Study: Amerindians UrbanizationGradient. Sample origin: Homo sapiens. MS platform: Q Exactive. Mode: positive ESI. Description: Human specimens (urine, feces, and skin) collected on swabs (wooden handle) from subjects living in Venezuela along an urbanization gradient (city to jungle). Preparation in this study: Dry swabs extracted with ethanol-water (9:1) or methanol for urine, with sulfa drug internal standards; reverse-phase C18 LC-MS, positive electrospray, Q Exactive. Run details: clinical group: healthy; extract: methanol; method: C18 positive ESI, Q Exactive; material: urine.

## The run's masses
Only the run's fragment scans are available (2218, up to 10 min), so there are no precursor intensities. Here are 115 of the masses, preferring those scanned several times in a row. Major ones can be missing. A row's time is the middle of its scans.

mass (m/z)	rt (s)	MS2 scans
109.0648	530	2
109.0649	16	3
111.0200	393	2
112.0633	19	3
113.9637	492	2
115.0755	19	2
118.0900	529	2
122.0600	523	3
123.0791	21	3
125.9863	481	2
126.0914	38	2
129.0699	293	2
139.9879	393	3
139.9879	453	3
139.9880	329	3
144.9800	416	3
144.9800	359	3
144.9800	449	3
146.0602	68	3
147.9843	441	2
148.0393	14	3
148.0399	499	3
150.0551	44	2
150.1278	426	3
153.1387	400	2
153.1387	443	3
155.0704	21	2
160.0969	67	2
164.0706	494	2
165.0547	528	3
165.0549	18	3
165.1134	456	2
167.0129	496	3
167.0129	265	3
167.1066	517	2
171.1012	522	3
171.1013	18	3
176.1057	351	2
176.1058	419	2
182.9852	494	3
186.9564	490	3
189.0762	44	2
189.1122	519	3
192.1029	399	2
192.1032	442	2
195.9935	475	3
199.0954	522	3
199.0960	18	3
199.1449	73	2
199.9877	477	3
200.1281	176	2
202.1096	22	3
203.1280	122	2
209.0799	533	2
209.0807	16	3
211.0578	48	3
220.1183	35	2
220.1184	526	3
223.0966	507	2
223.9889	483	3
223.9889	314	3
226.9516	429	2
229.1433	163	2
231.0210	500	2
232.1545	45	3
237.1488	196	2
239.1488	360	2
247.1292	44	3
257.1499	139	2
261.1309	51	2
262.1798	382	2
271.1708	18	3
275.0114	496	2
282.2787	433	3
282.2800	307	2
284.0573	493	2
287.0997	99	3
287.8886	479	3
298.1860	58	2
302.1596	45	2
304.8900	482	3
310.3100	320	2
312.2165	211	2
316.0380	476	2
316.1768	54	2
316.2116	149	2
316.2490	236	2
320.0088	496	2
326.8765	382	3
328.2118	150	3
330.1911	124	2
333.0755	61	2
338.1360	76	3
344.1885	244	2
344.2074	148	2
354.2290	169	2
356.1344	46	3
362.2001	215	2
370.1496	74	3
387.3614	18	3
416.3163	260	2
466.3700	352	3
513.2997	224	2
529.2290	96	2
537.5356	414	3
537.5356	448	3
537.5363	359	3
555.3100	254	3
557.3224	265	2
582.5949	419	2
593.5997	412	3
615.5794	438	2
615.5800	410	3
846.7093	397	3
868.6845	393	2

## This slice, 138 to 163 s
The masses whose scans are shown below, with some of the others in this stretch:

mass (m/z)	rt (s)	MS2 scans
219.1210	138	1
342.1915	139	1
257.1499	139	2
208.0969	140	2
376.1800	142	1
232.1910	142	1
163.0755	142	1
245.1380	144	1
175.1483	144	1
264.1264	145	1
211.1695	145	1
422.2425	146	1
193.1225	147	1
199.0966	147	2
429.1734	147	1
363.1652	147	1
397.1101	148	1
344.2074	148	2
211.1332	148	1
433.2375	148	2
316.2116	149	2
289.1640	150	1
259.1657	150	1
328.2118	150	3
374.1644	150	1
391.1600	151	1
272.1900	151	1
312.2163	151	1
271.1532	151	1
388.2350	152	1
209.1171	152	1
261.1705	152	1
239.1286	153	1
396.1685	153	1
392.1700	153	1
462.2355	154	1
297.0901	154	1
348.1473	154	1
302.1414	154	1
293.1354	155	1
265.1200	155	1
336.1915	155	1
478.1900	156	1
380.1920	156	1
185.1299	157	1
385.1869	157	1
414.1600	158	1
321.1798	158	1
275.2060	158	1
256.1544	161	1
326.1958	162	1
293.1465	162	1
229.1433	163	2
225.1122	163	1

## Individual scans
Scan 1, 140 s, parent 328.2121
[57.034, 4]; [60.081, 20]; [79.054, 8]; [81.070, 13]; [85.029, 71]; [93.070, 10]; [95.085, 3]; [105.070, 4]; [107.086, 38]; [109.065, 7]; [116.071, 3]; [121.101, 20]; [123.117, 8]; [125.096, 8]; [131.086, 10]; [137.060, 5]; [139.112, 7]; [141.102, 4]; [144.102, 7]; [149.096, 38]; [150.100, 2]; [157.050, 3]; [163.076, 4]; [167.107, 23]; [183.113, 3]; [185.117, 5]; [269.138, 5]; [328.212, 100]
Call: Fragments are those of a acylcarnitine. Mass fits CAR 10:2;O, C17H29NO5, as [M+H]+.
Fragment ions: m/z 328.212 C17H30NO5+ precursor | m/z 269.138 C14H21O5+ (loss of C3H9N) | m/z 185.117 C10H17O3+ (loss of C7H13NO2) | m/z 167.107 C10H15O2+ (loss of C7H15NO3) | m/z 163.076 C10H11O2+ | m/z 149.096 C10H13O+ (loss of C7H17NO4) | m/z 144.102 C7H14NO2+ (loss of C10H16O3) | m/z 139.112 C9H15O+ (loss of C8H15NO4) | m/z 137.060 C8H9O2+ (loss of C9H21NO3) | m/z 131.086 C10H11+ | m/z 125.096 C8H13O+ | m/z 123.117 C9H15+ | m/z 121.101 C9H13+ | m/z 109.065 C7H9O+ | m/z 107.086 C8H11+ | m/z 105.070 C8H9+ | m/z 93.070 C7H9+ | m/z 85.029 C4H5O2+ | m/z 81.070 C6H9+ | m/z 79.054 C6H7+ | m/z 60.081 C3H10N+ | m/z 57.034 C3H5O+

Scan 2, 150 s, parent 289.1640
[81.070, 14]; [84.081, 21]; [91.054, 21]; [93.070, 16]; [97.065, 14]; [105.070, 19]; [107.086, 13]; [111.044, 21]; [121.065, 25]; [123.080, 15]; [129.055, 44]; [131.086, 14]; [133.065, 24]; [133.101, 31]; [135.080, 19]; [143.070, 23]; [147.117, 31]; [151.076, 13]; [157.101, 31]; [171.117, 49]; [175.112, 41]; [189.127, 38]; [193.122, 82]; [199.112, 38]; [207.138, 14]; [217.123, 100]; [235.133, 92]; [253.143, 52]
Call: Mass differences fit 2 H2O to 253.143, 3 H2O to 235.133. By mass alone: 171.117 C13H15+, 157.101 C12H13+, 147.117 C11H15+, 133.101 C10H13+, 131.086 C10H11+, 121.065 C8H9O+, 107.086 C8H11+, 105.070 C8H9+, 97.065 C6H9O+, 93.070 C7H9+, 91.054 C7H7+, 84.081 C5H10N+, 81.070 C6H9+. Commonly read as 91.054 (benzyl or tropylium), 84.081 (lysine or pipecolate immonium), though other structures fit.

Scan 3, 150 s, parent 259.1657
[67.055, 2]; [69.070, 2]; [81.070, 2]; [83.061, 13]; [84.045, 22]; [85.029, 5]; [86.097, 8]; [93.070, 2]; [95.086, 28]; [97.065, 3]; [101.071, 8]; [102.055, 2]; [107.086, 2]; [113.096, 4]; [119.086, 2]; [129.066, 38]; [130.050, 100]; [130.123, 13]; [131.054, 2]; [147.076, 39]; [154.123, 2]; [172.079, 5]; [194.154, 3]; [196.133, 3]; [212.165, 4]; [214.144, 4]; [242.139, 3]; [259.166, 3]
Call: [M+H]+ of C12H22N2O4; a weak lead is 4-methylhexanoylglutamine, CCC(C)CCC(=O)NC(CCC(N)=O)C(=O)O or something close to it. Class: Carboxylic acids and derivatives.
Fragment ions: m/z 259.166 C12H23N2O4+ precursor | m/z 214.144 C11H20NO3+ (loss of CH3NO) | m/z 147.076 C5H11N2O3+ (loss of C7H12O) | m/z 130.123 C7H16NO+ (loss of C5H7NO3) | m/z 130.050 C5H8NO3+ (loss of C7H15NO) | m/z 129.066 C5H9N2O2+ (loss of C7H14O2) | m/z 101.071 C4H9N2O+ (loss of C8H14O3) | m/z 95.086 C7H11+ (loss of C5H12N2O4) | m/z 86.097 C5H12N+ (loss of C7H11NO4) | m/z 85.029 C4H5O2+ (loss of C8H18N2O2) | m/z 84.045 C4H6NO+ (loss of C8H17NO3) | m/z 83.061 C4H7N2+ (loss of C8H16O4)

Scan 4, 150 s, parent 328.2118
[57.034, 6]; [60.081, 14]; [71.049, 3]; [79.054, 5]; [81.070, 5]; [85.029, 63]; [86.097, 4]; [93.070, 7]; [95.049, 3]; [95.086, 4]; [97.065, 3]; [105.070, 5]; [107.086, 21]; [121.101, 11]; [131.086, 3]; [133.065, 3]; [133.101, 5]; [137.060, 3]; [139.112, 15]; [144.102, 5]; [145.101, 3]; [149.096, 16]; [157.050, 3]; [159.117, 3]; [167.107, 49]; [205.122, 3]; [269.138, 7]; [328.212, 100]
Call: CAR 10:2;O, C17H29NO5, [M+H]+; acylcarnitine by its class-specific fragments.
Fragment ions: m/z 328.212 C17H30NO5+ precursor | m/z 269.138 C14H21O5+ (loss of C3H9N) | m/z 167.107 C10H15O2+ (loss of C7H15NO3) | m/z 159.117 C12H15+ | m/z 157.050 C7H9O4+ (loss of C10H21NO) | m/z 149.096 C10H13O+ (loss of C7H17NO4) | m/z 145.101 C11H13+ | m/z 144.102 C7H14NO2+ (loss of C10H16O3) | m/z 139.112 C9H15O+ (loss of C8H15NO4) | m/z 137.060 C8H9O2+ (loss of C9H21NO3) | m/z 133.101 C10H13+ (loss of C7H17NO5) | m/z 133.065 C9H9O+ | m/z 131.086 C10H11+ | m/z 121.101 C9H13+ | m/z 107.086 C8H11+ | m/z 105.070 C8H9+ | m/z 97.065 C6H9O+ | m/z 95.086 C7H11+ | m/z 95.049 C6H7O+ | m/z 93.070 C7H9+ | m/z 86.097 C5H12N+ | m/z 85.029 C4H5O2+ | m/z 81.070 C6H9+ | m/z 79.054 C6H7+ | m/z 71.049 C4H7O+ | m/z 60.081 C3H10N+ | m/z 57.034 C3H5O+

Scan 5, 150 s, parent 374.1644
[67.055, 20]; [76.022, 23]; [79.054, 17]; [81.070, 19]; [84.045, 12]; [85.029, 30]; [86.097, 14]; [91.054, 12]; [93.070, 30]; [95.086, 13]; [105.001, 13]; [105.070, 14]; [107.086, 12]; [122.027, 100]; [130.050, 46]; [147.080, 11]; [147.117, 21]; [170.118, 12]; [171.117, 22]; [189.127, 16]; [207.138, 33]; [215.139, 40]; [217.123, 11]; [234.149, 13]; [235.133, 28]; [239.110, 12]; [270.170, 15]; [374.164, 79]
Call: Ion formula probably C17H28NO6S+.
Fragment ions: m/z 374.164 C17H28NO6S+ precursor | m/z 270.170 C14H24NO4+ (loss of C3H4O2S) | m/z 239.110 C13H19O2S+ (loss of C4H9NO4) | m/z 235.133 C14H19O3+ (loss of C3H9NO3S) | m/z 234.149 C14H20NO2+ (loss of C3H8O4S) | m/z 217.123 C14H17O2+ | m/z 207.138 C13H19O2+ (loss of C4H9NO4S) | m/z 189.127 C13H17O+ (loss of C4H11NO5S) | m/z 171.117 C13H15+ | m/z 170.118 C9H16NO2+ | m/z 147.117 C11H15+ | m/z 147.080 C10H11O+ | m/z 130.050 C5H8NO3+ | m/z 122.027 C3H8NO2S+ | m/z 107.086 C8H11+ | m/z 105.070 C8H9+ | m/z 105.001 C3H5O2S+ | m/z 95.086 C7H11+ | m/z 93.070 C7H9+ | m/z 91.054 C7H7+ | m/z 86.097 C5H12N+ | m/z 85.029 C4H5O2+ | m/z 84.045 C4H6NO+ | m/z 81.070 C6H9+ | m/z 79.054 C6H7+ | m/z 76.022 C2H6NS+ | m/z 67.055 C5H7+

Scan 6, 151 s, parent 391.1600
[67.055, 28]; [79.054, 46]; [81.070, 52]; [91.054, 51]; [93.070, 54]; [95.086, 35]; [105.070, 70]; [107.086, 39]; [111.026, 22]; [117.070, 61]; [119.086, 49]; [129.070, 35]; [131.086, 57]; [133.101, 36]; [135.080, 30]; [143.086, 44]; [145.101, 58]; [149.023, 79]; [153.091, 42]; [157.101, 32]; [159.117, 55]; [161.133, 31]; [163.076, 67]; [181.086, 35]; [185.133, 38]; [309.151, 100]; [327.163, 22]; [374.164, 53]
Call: Mass differences fit C12H20O10 to 67.055. By mass alone: 161.133 C12H17+, 159.117 C12H15+, 157.101 C12H13+, 145.101 C11H13+, 143.086 C11H11+, 133.101 C10H13+, 131.086 C10H11+, 129.070 C10H9+, 119.086 C9H11+, 117.070 C9H9+, 107.086 C8H11+, 105.070 C8H9+, 95.086 C7H11+, 93.070 C7H9+, 91.054 C7H7+, 81.070 C6H9+, 79.054 C6H7+, 67.055 C5H7+. Commonly read as 91.054 (benzyl or tropylium), though other structures fit.

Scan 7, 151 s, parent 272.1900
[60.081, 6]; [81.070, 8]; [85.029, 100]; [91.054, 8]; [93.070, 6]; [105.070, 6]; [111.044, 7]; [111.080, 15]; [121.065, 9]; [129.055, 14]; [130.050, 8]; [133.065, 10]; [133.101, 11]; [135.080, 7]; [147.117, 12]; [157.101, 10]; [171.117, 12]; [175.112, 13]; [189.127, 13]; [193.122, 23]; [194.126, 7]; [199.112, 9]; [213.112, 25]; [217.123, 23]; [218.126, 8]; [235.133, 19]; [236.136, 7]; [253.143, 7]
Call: By mass alone: 93.070 C7H9+, 81.070 C6H9+, 60.081 C3H10N+.

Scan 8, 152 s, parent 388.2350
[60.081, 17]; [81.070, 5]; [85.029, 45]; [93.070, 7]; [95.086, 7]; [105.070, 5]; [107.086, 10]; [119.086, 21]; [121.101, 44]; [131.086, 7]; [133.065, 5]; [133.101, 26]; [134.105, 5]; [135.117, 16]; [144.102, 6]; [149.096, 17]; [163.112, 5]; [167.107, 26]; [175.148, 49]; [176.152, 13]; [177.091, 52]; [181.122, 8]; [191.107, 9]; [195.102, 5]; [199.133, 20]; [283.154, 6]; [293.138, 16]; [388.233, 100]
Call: A weak lead: CAR 12:2;O3, C19H33NO7, [M+H]+.
Fragment ions: m/z 388.233 C19H34NO7+ precursor | m/z 293.138 C16H21O5+ | m/z 283.154 C15H23O5+ (loss of C4H11NO2) | m/z 199.133 C11H19O3+ (loss of C8H15NO4) | m/z 195.102 C11H15O3+ (loss of C8H19NO4) | m/z 191.107 C12H15O2+ | m/z 181.122 C11H17O2+ | m/z 177.091 C11H13O2+ | m/z 175.148 C13H19+ | m/z 167.107 C10H15O2+ | m/z 163.112 C11H15O+ | m/z 149.096 C10H13O+ | m/z 144.102 C7H14NO2+ | m/z 135.117 C10H15+ | m/z 133.101 C10H13+ | m/z 133.065 C9H9O+ | m/z 131.086 C10H11+ | m/z 121.101 C9H13+ | m/z 119.086 C9H11+ | m/z 107.086 C8H11+ | m/z 105.070 C8H9+ | m/z 95.086 C7H11+ | m/z 93.070 C7H9+ | m/z 85.029 C4H5O2+ | m/z 81.070 C6H9+ | m/z 60.081 C3H10N+

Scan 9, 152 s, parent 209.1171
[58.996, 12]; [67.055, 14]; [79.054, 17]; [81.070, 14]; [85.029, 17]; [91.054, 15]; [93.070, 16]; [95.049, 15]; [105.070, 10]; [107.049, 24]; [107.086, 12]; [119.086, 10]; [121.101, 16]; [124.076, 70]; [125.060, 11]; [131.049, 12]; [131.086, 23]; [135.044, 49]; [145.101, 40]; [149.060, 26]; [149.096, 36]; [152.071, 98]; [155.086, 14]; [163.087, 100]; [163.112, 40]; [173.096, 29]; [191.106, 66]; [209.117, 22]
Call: C12H17O3+; most likely C12H18O4 as [M+H-H2O]+. No structure assigned. This scan alone may not settle the call.
Fragment ions: m/z 209.117 C12H17O3+ precursor | m/z 191.106 C12H15O2+ (loss of H2O) | m/z 173.096 C12H13O+ (loss of 2 H2O) | m/z 163.112 C11H15O+ (loss of CH2O2) | m/z 155.086 C12H11+ (loss of 3 H2O) | m/z 149.096 C10H13O+ (loss of C2H4O2) | m/z 149.060 C9H9O2+ (loss of C3H8O) | m/z 145.101 C11H13+ (loss of CH2O2 + H2O) | m/z 135.044 C8H7O2+ (loss of C4H10O) | m/z 131.086 C10H11+ (loss of C2H6O3) | m/z 131.049 C9H7O+ | m/z 125.060 C7H9O2+ (loss of C5H8O) | m/z 121.101 C9H13+ (loss of C3H4O3) | m/z 119.086 C9H11+ (loss of C3H6O3) | m/z 107.086 C8H11+ (loss of C4H6O3) | m/z 107.049 C7H7O+ (loss of C5H10O2) | m/z 105.070 C8H9+ (loss of C4H8O3) | m/z 95.049 C6H7O+ (loss of C6H10O2) | m/z 93.070 C7H9+ (loss of C5H8O3) | m/z 91.054 C7H7+ (loss of C5H10O3) | m/z 85.029 C4H5O2+ (loss of C8H12O) | m/z 81.070 C6H9+ (loss of C6H8O3) | m/z 79.054 C6H7+ (loss of C6H10O3) | m/z 67.055 C5H7+ (loss of C7H10O3)

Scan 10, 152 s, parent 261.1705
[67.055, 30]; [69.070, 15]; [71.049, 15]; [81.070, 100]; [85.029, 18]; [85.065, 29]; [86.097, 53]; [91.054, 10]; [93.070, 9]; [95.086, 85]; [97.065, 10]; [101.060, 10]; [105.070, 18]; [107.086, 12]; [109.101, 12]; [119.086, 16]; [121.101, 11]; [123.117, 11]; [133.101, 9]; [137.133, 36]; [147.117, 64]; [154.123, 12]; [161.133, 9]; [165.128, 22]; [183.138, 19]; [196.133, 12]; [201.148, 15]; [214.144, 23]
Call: By mass alone: 137.133 C10H17+, 123.117 C9H15+, 109.101 C8H13+, 101.060 C5H9O2+, 97.065 C6H9O+, 95.086 C7H11+, 86.097 C5H12N+, 85.065 C5H9O+, 85.029 C4H5O2+, 81.070 C6H9+, 71.049 C4H7O+, 69.070 C5H9+, 67.055 C5H7+. Commonly read as 86.097 (leucine or isoleucine immonium), though other structures fit.

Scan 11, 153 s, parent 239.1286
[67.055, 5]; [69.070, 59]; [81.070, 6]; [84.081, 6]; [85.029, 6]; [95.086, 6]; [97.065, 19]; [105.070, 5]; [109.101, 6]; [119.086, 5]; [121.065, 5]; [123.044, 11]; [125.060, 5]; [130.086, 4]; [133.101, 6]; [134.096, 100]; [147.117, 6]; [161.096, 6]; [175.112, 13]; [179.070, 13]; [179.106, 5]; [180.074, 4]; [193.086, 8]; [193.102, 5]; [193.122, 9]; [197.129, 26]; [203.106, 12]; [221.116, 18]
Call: C13H19O4+; most likely C13H18O4 as [M+H]+. No structure assigned.
Fragment ions: m/z 221.116 C13H17O3+ (loss of H2O) | m/z 203.106 C13H15O2+ (loss of 2 H2O) | m/z 193.122 C12H17O2+ (loss of CH2O2) | m/z 193.086 C11H13O3+ (loss of C2H6O) | m/z 179.106 C11H15O2+ (loss of C2H4O2) | m/z 179.070 C10H11O3+ (loss of C3H8O) | m/z 175.112 C12H15O+ (loss of CH2O2 + H2O) | m/z 161.096 C11H13O+ (loss of C2H6O3) | m/z 147.117 C11H15+ (loss of C2H4O4) | m/z 133.101 C10H13+ (loss of C3H6O4) | m/z 125.060 C7H9O2+ (loss of C6H10O2) | m/z 123.044 C7H7O2+ (loss of C6H12O2) | m/z 121.065 C8H9O+ (loss of C5H10O3) | m/z 119.086 C9H11+ (loss of C4H8O4) | m/z 109.101 C8H13+ (loss of C5H6O4) | m/z 105.070 C8H9+ (loss of C5H10O4) | m/z 97.065 C6H9O+ (loss of C7H10O3) | m/z 95.086 C7H11+ (loss of C6H8O4) | m/z 85.029 C4H5O2+ (loss of C9H14O2) | m/z 81.070 C6H9+ (loss of C7H10O4) | m/z 69.070 C5H9+ (loss of C8H10O4) | m/z 67.055 C5H7+ (loss of C8H12O4)

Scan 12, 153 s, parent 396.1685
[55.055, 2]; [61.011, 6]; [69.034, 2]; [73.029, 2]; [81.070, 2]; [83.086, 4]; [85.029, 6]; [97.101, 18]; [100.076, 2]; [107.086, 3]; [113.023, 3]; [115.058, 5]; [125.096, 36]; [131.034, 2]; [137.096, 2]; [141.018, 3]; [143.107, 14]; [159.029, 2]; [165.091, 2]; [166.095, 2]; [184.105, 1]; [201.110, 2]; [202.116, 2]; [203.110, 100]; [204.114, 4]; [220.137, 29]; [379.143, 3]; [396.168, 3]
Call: Ion formula probably C16H30NO8S+.
Fragment ions: m/z 396.168 C16H30NO8S+ precursor | m/z 220.137 C10H22NO2S+ (loss of C6H8O6) | m/z 203.110 C10H19O2S+ (loss of C6H11NO6) | m/z 143.107 C8H15O2+ | m/z 125.096 C8H13O+ | m/z 115.058 C6H11S+ | m/z 97.101 C7H13+ | m/z 85.029 C4H5O2+ | m/z 83.086 C6H11+ | m/z 61.011 C2H5S+

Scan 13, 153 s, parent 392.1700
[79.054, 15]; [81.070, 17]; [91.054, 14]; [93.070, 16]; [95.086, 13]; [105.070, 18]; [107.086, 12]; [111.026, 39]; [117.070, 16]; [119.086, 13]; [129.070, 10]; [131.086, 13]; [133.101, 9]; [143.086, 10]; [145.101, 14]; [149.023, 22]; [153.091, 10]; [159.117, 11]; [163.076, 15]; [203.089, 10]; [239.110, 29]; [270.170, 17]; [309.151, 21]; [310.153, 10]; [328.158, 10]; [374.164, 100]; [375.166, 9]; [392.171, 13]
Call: Ion formula probably C20H26NO7+. This scan alone may not settle the call.
Fragment ions: m/z 392.171 C20H26NO7+ precursor | m/z 163.076 C10H11O2+ | m/z 159.117 C12H15+ | m/z 153.091 C9H13O2+ | m/z 149.023 C8H5O3+ | m/z 145.101 C11H13+ | m/z 143.086 C11H11+ | m/z 133.101 C10H13+ | m/z 131.086 C10H11+ | m/z 129.070 C10H9+ | m/z 119.086 C9H11+ | m/z 117.070 C9H9+ | m/z 107.086 C8H11+ | m/z 105.070 C8H9+ | m/z 95.086 C7H11+ | m/z 93.070 C7H9+ | m/z 91.054 C7H7+ | m/z 81.070 C6H9+ | m/z 79.054 C6H7+

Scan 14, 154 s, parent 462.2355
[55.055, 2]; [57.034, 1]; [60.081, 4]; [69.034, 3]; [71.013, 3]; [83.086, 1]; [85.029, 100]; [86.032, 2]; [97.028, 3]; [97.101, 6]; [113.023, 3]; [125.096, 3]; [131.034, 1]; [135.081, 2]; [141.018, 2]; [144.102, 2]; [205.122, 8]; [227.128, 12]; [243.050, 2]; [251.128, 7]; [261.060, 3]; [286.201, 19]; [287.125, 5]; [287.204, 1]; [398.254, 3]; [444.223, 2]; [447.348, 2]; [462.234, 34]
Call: C21H36NO10+; most likely C21H35NO10 as [M+H]+. No structure assigned. Class: Fatty Acyls.
Fragment ions: m/z 462.234 C21H36NO10+ precursor | m/z 286.201 C15H28NO4+ (loss of C6H8O6) | m/z 251.128 C14H19O4+ | m/z 227.128 C12H19O4+ | m/z 205.122 C13H17O2+ | m/z 97.101 C7H13+ | m/z 85.029 C4H5O2+

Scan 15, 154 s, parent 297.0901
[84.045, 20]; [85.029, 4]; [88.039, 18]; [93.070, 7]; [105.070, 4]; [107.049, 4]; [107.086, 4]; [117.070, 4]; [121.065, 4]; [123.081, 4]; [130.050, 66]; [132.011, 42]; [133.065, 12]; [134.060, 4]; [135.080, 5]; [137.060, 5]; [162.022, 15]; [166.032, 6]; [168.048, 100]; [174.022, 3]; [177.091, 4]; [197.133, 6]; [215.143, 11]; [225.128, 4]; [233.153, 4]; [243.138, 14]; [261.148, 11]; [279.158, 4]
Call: Mass differences fit C5H7NO3 to 168.048. By mass alone: 130.050 C5H8NO3+, 93.070 C7H9+, 88.039 C3H6NO2+, 84.045 C4H6NO+. Commonly read as 84.045 (glutamate or glutamine fragment), though other structures fit. Ranked ion formulas (unconfirmed): C13H17N2O4S+ 0.45.

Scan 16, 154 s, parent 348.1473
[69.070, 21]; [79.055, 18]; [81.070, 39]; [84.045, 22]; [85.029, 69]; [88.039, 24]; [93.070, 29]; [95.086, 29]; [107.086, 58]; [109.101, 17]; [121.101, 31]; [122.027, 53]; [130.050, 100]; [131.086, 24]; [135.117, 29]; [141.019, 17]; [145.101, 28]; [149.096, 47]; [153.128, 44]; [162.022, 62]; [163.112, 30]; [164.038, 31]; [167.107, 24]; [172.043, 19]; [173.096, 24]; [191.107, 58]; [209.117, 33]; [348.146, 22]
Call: C15H26NO6S+; most likely C15H25NO6S as [M+H]+. No structure assigned. This scan alone may not settle the call.
Fragment ions: m/z 348.146 C15H26NO6S+ precursor | m/z 209.117 C12H17O3+ (loss of C3H9NO3S) | m/z 191.107 C12H15O2+ | m/z 173.096 C12H13O+ | m/z 172.043 C7H10NO2S+ (loss of C8H16O4) | m/z 167.107 C10H15O2+ (loss of C5H11NO4S) | m/z 164.038 C5H10NO3S+ (loss of C10H16O3) | m/z 163.112 C11H15O+ (loss of C4H11NO5S) | m/z 162.022 C5H8NO3S+ (loss of C10H18O3) | m/z 153.128 C10H17O+ (loss of C5H9NO5S) | m/z 149.096 C10H13O+ (loss of C5H13NO5S) | m/z 145.101 C11H13+ | m/z 141.019 C6H5O4+ | m/z 135.117 C10H15+ | m/z 131.086 C10H11+ | m/z 130.050 C5H8NO3+ | m/z 122.027 C3H8NO2S+ | m/z 121.101 C9H13+ | m/z 109.101 C8H13+ | m/z 107.086 C8H11+ | m/z 95.086 C7H11+ | m/z 93.070 C7H9+ | m/z 88.039 C3H6NO2+ | m/z 85.029 C4H5O2+ | m/z 84.045 C4H6NO+ | m/z 81.070 C6H9+ | m/z 79.055 C6H7+ | m/z 69.070 C5H9+

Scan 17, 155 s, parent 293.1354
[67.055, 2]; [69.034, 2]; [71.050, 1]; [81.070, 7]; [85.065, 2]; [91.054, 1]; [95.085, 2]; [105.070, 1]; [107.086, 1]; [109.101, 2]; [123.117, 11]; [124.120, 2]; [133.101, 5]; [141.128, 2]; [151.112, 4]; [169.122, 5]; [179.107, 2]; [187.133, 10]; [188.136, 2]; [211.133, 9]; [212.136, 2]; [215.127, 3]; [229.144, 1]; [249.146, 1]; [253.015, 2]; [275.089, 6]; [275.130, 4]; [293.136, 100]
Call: C14H22NaO5+; most likely C14H22O5 as [M+Na]+. No structure assigned.
Fragment ions: m/z 293.136 C14H22NaO5+ precursor | m/z 249.146 C13H22NaO3+ (loss of CO2) | m/z 229.144 C12H21O4+ (loss of C2HNaO) | m/z 215.127 C11H19O4+ (loss of C3H3NaO) | m/z 211.133 C12H19O3+ (loss of C2H3NaO2) | m/z 187.133 C10H19O3+ (loss of C4H3NaO2) | m/z 179.107 C11H15O2+ (loss of C3H7NaO3) | m/z 169.122 C10H17O2+ (loss of C4H5NaO3) | m/z 151.112 C10H15O+ (loss of C4H7NaO4) | m/z 141.128 C9H17O+ (loss of C5H5NaO4) | m/z 133.101 C10H13+ (loss of C4H9NaO5) | m/z 123.117 C9H15+ (loss of C5H7NaO5) | m/z 109.101 C8H13+ (loss of C6H9NaO5) | m/z 107.086 C8H11+ (loss of C6H11NaO5) | m/z 105.070 C8H9+ (loss of C6H13NaO5) | m/z 95.085 C7H11+ (loss of C7H11NaO5) | m/z 91.054 C7H7+ | m/z 85.065 C5H9O+ | m/z 81.070 C6H9+ | m/z 71.050 C4H7O+ | m/z 69.034 C4H5O+ | m/z 67.055 C5H7+

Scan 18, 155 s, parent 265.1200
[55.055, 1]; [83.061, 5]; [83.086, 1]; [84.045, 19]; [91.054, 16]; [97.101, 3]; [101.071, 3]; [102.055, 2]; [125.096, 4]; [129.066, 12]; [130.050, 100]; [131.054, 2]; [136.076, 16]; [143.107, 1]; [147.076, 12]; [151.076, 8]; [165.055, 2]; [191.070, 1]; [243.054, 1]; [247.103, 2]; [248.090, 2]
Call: C13H16N2O4, seen as [M+H]+; assigned to Phenylacetylglutamine, NC(=O)CCC(NC(=O)Cc1ccccc1)C(=O)O.
Ranked candidates for C13H16N2O4 [M+H]+: 96% Phenylacetylglutamine, NC(=O)CCC(NC(=O)Cc1ccccc1)C(=O)O | 4% other
Fragment ions: m/z 151.076 C9H11O2+ (loss of C4H6N2O2) | m/z 147.076 C5H11N2O3+ (loss of C8H6O) | m/z 136.076 C8H10NO+ (loss of C5H7NO3) | m/z 130.050 C5H8NO3+ (loss of C8H9NO) | m/z 129.066 C5H9N2O2+ (loss of C8H8O2) | m/z 91.054 C7H7+ benzyl/tropylium | m/z 84.045 C4H6NO+ (loss of C9H11NO3) | m/z 83.061 C4H7N2+ (loss of C9H10O4)

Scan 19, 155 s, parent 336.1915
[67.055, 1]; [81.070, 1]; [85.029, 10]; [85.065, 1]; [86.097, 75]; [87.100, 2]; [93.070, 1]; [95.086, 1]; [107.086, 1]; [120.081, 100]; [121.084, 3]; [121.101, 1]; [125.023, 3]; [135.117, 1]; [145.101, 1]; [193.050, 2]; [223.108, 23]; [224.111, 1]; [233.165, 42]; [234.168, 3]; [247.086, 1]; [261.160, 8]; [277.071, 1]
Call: [M+H]+ of C17H25N3O4; a weak lead is Leu-Phe-Gly, CC(C)CC(N)C(=O)NC(Cc1ccccc1)C(=O)NCC(=O)O or something close to it.
Ranked candidates for C17H25N3O4 [M+H]+: 38% Leu-Phe-Gly, CC(C)CC(N)C(=O)NC(Cc1ccccc1)C(=O)NCC(=O)O | 7% Ile-Phe-Gly, CCC(C)C(N)C(=O)NC(Cc1ccccc1)C(=O)NCC(=O)O | 55% other
Fragment ions: m/z 261.160 C15H21N2O2+ (loss of C2H5NO2) | m/z 233.165 C14H21N2O+ (loss of C3H5NO3) | m/z 223.108 C11H15N2O3+ (loss of C6H11NO) | m/z 120.081 C8H10N+ | m/z 86.097 C5H12N+ | m/z 85.029 C4H5O2+

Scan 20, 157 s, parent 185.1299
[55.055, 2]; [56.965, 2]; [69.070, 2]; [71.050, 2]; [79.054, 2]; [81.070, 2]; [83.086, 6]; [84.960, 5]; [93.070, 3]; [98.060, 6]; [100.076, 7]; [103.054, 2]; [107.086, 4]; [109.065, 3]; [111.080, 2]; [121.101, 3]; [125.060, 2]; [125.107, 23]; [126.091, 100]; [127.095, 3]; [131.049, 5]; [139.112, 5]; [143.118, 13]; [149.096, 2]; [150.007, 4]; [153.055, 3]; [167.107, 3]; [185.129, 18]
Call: By mass alone: 143.118 C7H15N2O+, 126.091 C7H12NO+, 125.107 C7H13N2+, 98.060 C5H8NO+, 83.086 C6H11+.

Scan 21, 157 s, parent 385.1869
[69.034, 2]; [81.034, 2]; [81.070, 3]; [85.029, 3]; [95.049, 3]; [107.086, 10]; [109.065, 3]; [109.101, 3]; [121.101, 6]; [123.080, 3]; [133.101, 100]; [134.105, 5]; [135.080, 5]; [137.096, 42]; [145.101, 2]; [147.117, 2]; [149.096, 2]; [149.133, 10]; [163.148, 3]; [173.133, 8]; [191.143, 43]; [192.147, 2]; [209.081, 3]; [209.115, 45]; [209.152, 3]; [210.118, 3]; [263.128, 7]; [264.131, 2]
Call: C19H29O8+; most likely C19H28O8 as [M+H]+. No structure assigned.
Ranked candidates for C19H28O8 [M+H]+: 13% CC1=CC(=O)CC(C)(C)C1C=CC(C)OC1OC(C(=O)O)C(O)C(O)C1O (in silico) | 87% other
Fragment ions: m/z 263.128 C15H19O4+ (loss of C4H10O4) | m/z 191.143 C13H19O+ (loss of C6H10O7) | m/z 173.133 C13H17+ | m/z 149.133 C11H17+ | m/z 137.096 C9H13O+ | m/z 135.080 C9H11O+ | m/z 133.101 C10H13+ | m/z 121.101 C9H13+ | m/z 107.086 C8H11+

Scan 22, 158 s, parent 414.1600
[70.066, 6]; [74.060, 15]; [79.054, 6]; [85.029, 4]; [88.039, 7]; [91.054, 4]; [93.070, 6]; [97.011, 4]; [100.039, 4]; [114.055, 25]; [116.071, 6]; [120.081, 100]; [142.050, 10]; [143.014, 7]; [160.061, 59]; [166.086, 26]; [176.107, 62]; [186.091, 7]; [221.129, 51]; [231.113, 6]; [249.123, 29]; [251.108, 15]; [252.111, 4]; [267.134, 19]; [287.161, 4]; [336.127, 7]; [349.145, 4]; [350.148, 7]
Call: By mass alone: 142.050 C6H8NO3+, 120.081 C8H10N+, 116.071 C5H10NO2+, 114.055 C5H8NO2+, 93.070 C7H9+, 88.039 C3H6NO2+, 79.054 C6H7+, 74.060 C3H8NO+, 70.066 C4H8N+. Commonly read as 120.081 (phenylalanine immonium), though other structures fit.

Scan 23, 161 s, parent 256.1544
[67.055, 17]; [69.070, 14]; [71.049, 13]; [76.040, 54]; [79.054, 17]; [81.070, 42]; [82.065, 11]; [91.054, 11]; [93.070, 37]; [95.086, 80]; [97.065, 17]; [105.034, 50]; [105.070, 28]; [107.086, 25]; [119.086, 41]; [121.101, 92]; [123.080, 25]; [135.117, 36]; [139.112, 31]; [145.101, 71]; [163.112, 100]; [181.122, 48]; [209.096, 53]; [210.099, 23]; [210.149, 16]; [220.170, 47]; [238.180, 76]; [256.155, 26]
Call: The ion is C13H22NO4+. Class: Carboxylic acids and derivatives.
Fragment ions: m/z 256.155 C13H22NO4+ precursor | m/z 210.149 C12H20NO2+ (loss of CH2O2) | m/z 181.122 C11H17O2+ (loss of C2H5NO2) | m/z 163.112 C11H15O+ (loss of C2H7NO3) | m/z 145.101 C11H13+ | m/z 139.112 C9H15O+ (loss of C4H7NO3) | m/z 135.117 C10H15+ (loss of C3H7NO4) | m/z 123.080 C8H11O+ (loss of C5H11NO3) | m/z 121.101 C9H13+ (loss of C4H9NO4) | m/z 119.086 C9H11+ (loss of C4H11NO4) | m/z 107.086 C8H11+ (loss of C5H11NO4) | m/z 105.070 C8H9+ (loss of C5H13NO4) | m/z 105.034 C7H5O+ | m/z 97.065 C6H9O+ (loss of C7H13NO3) | m/z 95.086 C7H11+ (loss of C6H11NO4) | m/z 93.070 C7H9+ (loss of C6H13NO4) | m/z 91.054 C7H7+ (loss of C6H15NO4) | m/z 82.065 C5H8N+ (loss of C8H14O4) | m/z 81.070 C6H9+ (loss of C7H13NO4) | m/z 79.054 C6H7+ (loss of C7H15NO4) | m/z 76.040 C2H6NO2+ (loss of C11H16O2) | m/z 71.049 C4H7O+ (loss of C9H15NO3) | m/z 69.070 C5H9+ (loss of C8H13NO4) | m/z 67.055 C5H7+ (loss of C8H15NO4)

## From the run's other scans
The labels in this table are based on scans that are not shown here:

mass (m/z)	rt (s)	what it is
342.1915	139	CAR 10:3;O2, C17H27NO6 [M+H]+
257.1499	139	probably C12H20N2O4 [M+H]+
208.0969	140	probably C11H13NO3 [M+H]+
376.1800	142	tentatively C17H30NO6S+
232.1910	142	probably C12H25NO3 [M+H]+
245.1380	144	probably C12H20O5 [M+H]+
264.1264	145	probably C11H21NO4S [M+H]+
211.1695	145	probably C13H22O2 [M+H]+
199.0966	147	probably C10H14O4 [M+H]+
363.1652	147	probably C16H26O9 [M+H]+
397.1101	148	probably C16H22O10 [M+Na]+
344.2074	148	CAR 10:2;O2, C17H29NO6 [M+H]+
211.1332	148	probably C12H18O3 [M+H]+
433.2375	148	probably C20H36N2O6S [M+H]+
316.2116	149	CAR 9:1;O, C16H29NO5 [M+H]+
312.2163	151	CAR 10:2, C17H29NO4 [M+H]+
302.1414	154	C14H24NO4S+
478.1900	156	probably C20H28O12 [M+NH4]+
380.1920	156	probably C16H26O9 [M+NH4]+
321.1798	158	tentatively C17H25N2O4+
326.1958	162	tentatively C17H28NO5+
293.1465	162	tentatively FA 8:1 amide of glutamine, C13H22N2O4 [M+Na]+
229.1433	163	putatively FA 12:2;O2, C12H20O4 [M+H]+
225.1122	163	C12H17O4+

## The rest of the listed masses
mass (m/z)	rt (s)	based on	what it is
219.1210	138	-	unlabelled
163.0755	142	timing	probably [M+H-2H2O]+ of the molecule that gives 199.0966 (C10H14O4)
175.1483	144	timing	probably [M+H-2H2O]+ of the molecule that gives 211.1695 (C13H22O2)
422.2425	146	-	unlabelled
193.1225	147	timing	probably [M+H-H2O]+ of the molecule that gives 211.1332 (C12H18O3)
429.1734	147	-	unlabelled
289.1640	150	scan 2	unlabelled
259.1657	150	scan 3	tentatively 4-methylhexanoylglutamine or an isomer, C12H22N2O4 [M+H]+
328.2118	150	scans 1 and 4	CAR 10:2;O, C17H29NO5 [M+H]+
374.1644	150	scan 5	tentatively C17H28NO6S+
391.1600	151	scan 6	unlabelled
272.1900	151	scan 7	unlabelled
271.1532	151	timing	probably [M+H]+ of the molecule that gives 293.1354 (C14H22O5)
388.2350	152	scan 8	tentatively CAR 12:2;O3, C19H33NO7 [M+H]+
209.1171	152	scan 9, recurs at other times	probably C12H18O4 [M+H-H2O]+ (perhaps background, or a peak's tail)
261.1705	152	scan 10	unlabelled
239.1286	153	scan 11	probably C13H18O4 [M+H]+
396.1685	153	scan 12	tentatively C16H30NO8S+
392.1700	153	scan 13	tentatively C20H26NO7+
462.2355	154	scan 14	probably C21H35NO10 [M+H]+
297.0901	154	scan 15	unlabelled
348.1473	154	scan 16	probably C15H25NO6S [M+H]+
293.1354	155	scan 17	probably C14H22O5 [M+Na]+
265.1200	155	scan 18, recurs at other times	Phenylacetylglutamine, C13H16N2O4 [M+H]+ (perhaps background, or a peak's tail)
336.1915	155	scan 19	tentatively Leu-Phe-Gly or an isomer, C17H25N3O4 [M+H]+
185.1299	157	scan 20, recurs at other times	unlabelled (perhaps background, or a peak's tail)
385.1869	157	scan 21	probably C19H28O8 [M+H]+
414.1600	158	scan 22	unlabelled
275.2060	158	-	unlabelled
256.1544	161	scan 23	C13H22NO4+

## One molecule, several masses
- At 145 s, 2 masses probably come from one molecule, C13H22O2: 211.1695 [M+H]+ and 175.1483 [M+H-2H2O]+.
- At 147 s, 2 masses probably come from one molecule, C10H14O4: 199.0966 [M+H]+ and 163.0755 [M+H-2H2O]+.
- At 148 s, 2 masses probably come from one molecule, C12H18O3: 211.1332 [M+H]+ and 193.1225 [M+H-H2O]+.
- At 155 s, 2 masses probably come from one molecule, C14H22O5: 293.1354 [M+Na]+ and 271.1532 [M+H]+.